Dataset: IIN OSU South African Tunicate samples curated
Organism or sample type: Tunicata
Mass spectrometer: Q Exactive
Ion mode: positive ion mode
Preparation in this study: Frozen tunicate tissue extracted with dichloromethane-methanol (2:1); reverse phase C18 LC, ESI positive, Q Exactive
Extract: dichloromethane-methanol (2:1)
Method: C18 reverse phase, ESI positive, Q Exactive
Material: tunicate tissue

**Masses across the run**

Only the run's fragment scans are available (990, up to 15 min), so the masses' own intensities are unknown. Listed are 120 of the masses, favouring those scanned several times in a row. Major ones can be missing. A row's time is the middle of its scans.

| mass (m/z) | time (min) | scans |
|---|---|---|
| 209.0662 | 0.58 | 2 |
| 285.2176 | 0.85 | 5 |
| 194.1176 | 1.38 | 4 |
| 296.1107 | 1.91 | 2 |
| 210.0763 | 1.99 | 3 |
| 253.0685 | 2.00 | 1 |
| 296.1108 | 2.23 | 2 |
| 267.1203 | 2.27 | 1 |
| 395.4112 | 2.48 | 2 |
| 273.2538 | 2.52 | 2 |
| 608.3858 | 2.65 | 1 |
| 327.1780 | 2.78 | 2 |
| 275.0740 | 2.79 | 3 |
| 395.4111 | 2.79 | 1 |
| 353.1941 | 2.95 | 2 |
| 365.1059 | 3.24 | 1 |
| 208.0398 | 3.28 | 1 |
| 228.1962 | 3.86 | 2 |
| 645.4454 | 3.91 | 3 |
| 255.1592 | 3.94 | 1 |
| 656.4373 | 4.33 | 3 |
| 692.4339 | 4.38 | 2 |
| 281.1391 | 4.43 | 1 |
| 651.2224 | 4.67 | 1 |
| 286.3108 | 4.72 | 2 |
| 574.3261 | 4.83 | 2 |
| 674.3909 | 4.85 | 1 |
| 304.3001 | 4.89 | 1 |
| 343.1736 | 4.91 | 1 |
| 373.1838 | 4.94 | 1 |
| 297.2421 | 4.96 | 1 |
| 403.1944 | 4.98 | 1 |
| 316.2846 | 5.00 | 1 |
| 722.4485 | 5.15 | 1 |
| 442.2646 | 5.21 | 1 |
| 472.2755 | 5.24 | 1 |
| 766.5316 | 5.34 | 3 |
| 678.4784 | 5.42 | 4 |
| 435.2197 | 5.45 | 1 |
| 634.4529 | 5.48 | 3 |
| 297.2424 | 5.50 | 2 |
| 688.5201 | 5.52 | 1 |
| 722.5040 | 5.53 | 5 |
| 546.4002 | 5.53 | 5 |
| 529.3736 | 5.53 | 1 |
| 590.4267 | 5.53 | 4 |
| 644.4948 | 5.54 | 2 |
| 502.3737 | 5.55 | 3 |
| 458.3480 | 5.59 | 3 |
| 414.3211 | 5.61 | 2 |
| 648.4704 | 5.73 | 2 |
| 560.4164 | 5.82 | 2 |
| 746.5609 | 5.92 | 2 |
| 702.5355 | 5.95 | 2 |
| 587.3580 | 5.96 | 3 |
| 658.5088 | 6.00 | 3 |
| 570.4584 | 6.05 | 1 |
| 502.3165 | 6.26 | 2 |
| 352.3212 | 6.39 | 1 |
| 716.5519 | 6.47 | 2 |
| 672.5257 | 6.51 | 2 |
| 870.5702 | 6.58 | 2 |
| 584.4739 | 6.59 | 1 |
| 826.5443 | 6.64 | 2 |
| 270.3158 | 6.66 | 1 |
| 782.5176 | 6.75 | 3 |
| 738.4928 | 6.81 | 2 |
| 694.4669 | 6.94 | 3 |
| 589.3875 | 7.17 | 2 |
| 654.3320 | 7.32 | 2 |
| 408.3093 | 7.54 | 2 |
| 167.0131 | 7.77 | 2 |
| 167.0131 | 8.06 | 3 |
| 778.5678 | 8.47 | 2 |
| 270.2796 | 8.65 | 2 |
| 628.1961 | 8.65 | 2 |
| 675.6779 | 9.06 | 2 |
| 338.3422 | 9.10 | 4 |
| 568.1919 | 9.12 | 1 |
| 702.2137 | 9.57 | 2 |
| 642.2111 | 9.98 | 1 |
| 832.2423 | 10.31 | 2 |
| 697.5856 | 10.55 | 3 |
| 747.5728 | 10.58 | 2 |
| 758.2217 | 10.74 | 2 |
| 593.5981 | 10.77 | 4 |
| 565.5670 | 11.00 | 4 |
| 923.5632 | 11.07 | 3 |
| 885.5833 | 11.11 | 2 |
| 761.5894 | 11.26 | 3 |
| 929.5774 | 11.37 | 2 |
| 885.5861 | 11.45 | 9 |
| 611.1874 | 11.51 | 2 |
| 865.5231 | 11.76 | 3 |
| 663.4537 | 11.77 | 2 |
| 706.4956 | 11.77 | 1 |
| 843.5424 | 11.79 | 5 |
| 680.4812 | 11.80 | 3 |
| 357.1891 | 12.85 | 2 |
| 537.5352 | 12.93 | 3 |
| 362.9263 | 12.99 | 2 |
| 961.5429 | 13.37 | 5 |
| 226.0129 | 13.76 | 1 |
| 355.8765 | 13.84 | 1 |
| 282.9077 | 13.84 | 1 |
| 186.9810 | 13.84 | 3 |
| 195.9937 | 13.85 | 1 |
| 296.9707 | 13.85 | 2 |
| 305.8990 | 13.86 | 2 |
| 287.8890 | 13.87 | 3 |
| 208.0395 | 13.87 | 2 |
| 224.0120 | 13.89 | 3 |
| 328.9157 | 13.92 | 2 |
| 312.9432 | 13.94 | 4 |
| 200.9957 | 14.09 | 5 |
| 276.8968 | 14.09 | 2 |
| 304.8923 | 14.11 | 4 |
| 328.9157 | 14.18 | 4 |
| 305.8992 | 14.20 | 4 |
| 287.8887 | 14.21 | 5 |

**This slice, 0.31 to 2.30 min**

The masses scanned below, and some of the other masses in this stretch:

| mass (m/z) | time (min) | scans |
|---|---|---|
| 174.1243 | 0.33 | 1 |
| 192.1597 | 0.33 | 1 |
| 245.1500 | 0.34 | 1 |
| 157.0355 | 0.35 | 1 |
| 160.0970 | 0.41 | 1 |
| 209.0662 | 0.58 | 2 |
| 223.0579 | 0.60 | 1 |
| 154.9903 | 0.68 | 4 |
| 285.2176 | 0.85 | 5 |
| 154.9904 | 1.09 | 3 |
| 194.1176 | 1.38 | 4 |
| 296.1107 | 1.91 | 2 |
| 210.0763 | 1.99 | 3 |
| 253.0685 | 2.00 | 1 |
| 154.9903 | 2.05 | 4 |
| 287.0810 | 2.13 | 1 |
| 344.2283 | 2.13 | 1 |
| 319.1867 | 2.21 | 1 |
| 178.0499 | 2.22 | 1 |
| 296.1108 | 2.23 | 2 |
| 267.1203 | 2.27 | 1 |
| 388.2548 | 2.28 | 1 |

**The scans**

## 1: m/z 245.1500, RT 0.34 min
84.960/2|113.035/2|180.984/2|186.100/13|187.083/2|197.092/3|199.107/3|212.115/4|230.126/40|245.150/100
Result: Tentative composition C11H21N2O4+.
Peak formulas, by exact mass: 113.035 C4H5N2O2+; 197.092 C9H13N2O3+; 199.107 C9H15N2O3+; 245.150 C11H21N2O4+ (precursor)

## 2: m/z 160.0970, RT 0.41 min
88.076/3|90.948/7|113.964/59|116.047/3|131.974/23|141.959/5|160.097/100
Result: Tentative composition C7H14NO3+. This spectrum alone may not be enough to confirm it.

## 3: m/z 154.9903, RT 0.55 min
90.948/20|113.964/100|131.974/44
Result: Likely inorganic or metal-containing ion.

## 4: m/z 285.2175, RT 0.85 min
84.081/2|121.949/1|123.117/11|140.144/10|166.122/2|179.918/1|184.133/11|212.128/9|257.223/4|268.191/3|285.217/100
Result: Tentative composition C15H29N2O3+.
Peak formulas, by exact mass: 84.081 C5H10N+; 123.117 C9H15+; 140.144 C9H18N+; 184.133 C10H18NO2+; 212.128 C11H18NO3+; 257.223 C14H29N2O2+; 268.191 C15H26NO3+; 285.217 C15H29N2O3+ (precursor)

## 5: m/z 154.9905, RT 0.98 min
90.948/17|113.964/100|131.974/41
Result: Likely inorganic or metal-containing ion.

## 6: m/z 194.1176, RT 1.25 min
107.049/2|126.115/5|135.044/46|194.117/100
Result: The ion is C11H16NO2+.
Peak formulas, by exact mass: 107.049 C7H7O+; 135.044 C8H7O2+; 194.117 C11H16NO2+ (precursor)

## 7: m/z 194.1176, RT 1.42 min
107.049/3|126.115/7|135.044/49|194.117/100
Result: The ion is C11H16NO2+.
Peak formulas, by exact mass: 107.049 C7H7O+; 135.044 C8H7O2+; 194.117 C11H16NO2+ (precursor)

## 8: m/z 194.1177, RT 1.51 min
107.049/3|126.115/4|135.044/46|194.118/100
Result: The ion is C11H16NO2+.
Peak formulas, by exact mass: 107.049 C7H7O+; 135.044 C8H7O2+; 194.118 C11H16NO2+ (precursor)

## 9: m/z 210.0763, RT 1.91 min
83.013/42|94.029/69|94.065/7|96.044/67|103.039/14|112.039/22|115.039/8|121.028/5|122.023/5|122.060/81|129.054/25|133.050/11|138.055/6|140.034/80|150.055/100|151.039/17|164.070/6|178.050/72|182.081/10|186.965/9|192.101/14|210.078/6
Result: C10H12NO4+; most likely C10H11NO4 as [M+H]+. No structure assigned.
Peak formulas, by exact mass: 83.013 C4H3O2+; 94.029 C5H4NO+; 94.065 C6H8N+; 96.044 C5H6NO+; 103.039 C4H7O3+; 112.039 C5H6NO2+; 115.039 C5H7O3+; 121.028 C7H5O2+; 122.023 C6H4NO2+; 122.060 C7H8NO+; 129.054 C6H9O3+; 133.050 C5H9O4+; 138.055 C7H8NO2+; 140.034 C6H6NO3+; 150.055 C8H8NO2+; 151.039 C8H7O3+; 164.070 C9H10NO2+; 178.050 C9H8NO3+; 182.081 C9H12NO3+; 210.078 C10H12NO4+ (precursor)

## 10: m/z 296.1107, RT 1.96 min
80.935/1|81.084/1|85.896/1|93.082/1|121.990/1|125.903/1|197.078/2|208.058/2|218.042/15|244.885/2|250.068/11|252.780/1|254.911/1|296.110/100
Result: Losses from the precursor: C2H6O to 250.068. Formula candidates: C12H19NNaO6+ 0.10. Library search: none.

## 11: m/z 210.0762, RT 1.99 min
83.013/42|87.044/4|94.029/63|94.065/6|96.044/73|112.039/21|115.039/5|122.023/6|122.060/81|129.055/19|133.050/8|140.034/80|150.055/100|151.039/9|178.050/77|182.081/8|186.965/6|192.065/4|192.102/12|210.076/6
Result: The ion is C10H12NO4+.
Peak formulas, by exact mass: 83.013 C4H3O2+; 87.044 C4H7O2+; 94.029 C5H4NO+; 94.065 C6H8N+; 96.044 C5H6NO+; 112.039 C5H6NO2+; 115.039 C5H7O3+; 122.023 C6H4NO2+; 122.060 C7H8NO+; 129.055 C6H9O3+; 133.050 C5H9O4+; 140.034 C6H6NO3+; 150.055 C8H8NO2+; 151.039 C8H7O3+; 178.050 C9H8NO3+; 182.081 C9H12NO3+; 192.065 C10H10NO3+; 210.076 C10H12NO4+ (precursor)

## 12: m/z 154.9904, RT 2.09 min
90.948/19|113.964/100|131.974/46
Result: Likely inorganic or metal-containing ion.

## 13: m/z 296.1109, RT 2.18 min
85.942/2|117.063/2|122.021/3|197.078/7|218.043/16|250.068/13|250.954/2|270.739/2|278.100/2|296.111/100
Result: C12H19NNaO6+; most likely C12H19NO6 as [M+Na]+. No structure assigned.
Peak formulas, by exact mass: 122.021 C4H5NNaO2+; 197.078 C8H14NaO4+; 250.068 C10H13NNaO5+; 278.100 C12H17NNaO5+; 296.111 C12H19NNaO6+ (precursor)

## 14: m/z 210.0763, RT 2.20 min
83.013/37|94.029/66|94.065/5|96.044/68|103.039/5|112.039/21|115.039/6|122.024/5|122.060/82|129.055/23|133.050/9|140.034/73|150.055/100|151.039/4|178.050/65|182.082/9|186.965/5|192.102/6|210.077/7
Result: The ion is C10H12NO4+.
Peak formulas, by exact mass: 83.013 C4H3O2+; 94.029 C5H4NO+; 94.065 C6H8N+; 96.044 C5H6NO+; 103.039 C4H7O3+; 112.039 C5H6NO2+; 115.039 C5H7O3+; 122.024 C6H4NO2+; 122.060 C7H8NO+; 129.055 C6H9O3+; 133.050 C5H9O4+; 140.034 C6H6NO3+; 150.055 C8H8NO2+; 151.039 C8H7O3+; 178.050 C9H8NO3+; 182.082 C9H12NO3+; 210.077 C10H12NO4+ (precursor)

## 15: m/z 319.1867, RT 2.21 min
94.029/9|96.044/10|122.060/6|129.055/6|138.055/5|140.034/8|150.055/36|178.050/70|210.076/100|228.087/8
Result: Fragments with one fitting formula: 129.055 C6H9O3+, 96.044 C5H6NO+, 94.029 C5H4NO+. No confident formula. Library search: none.

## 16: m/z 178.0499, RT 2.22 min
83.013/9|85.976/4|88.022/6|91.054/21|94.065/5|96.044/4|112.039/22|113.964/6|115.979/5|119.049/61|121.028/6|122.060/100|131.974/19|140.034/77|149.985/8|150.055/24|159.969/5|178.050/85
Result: C9H8NO3+; most likely C9H7NO3 as [M+H]+. No structure assigned.
Candidates for C9H7NO3 [M+H]+, with the chance of each: 0.12 C#CCOC(=O)c1cccnc1O (in silico); 0.03 C#CCOC(=O)c1ncccc1O (in silico); 0.85 not listed
Peak formulas, by exact mass: 83.013 C4H3O2+; 91.054 C7H7+; 94.065 C6H8N+; 96.044 C5H6NO+; 112.039 C5H6NO2+; 119.049 C8H7O+; 121.028 C7H5O2+; 122.060 C7H8NO+; 140.034 C6H6NO3+; 150.055 C8H8NO2+; 178.050 C9H8NO3+ (precursor)

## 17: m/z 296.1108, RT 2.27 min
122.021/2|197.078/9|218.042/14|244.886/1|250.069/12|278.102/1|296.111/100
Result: C12H19NNaO6+; most likely C12H19NO6 as [M+Na]+. No structure assigned.
Peak formulas, by exact mass: 122.021 C4H5NNaO2+; 197.078 C8H14NaO4+; 250.069 C10H13NNaO5+; 296.111 C12H19NNaO6+ (precursor)

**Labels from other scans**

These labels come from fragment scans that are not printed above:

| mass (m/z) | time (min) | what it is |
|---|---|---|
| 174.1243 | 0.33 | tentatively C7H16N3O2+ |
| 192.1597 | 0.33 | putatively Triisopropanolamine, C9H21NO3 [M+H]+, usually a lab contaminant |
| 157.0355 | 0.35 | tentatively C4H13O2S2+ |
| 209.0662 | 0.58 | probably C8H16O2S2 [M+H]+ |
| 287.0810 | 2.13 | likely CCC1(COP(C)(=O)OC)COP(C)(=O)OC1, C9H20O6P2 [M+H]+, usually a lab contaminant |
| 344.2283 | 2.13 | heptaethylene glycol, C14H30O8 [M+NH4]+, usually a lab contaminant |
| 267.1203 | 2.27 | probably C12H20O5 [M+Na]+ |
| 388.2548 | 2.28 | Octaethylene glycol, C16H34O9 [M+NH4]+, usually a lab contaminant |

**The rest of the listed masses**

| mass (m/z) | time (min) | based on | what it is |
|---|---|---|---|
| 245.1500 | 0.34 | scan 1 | tentatively C11H21N2O4+ |
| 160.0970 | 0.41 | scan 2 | tentatively C7H14NO3+ |
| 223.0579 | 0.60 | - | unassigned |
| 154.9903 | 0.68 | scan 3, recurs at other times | probably an inorganic or metal-containing ion (perhaps background, or a peak's tail) |
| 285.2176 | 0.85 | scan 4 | tentatively C15H29N2O3+ |
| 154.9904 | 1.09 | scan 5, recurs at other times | probably an inorganic or metal-containing ion (perhaps background, or a peak's tail) |
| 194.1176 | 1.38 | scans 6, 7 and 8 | C11H16NO2+ |
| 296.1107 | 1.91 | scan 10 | unassigned |
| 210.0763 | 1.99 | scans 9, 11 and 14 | probably C10H11NO4 [M+H]+ |
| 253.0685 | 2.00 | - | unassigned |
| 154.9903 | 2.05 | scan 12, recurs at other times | probably an inorganic or metal-containing ion (perhaps background, or a peak's tail) |
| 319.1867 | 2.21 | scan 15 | unassigned |
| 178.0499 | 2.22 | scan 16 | probably C9H7NO3 [M+H]+ |
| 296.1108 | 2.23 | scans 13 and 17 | probably C12H19NO6 [M+Na]+ |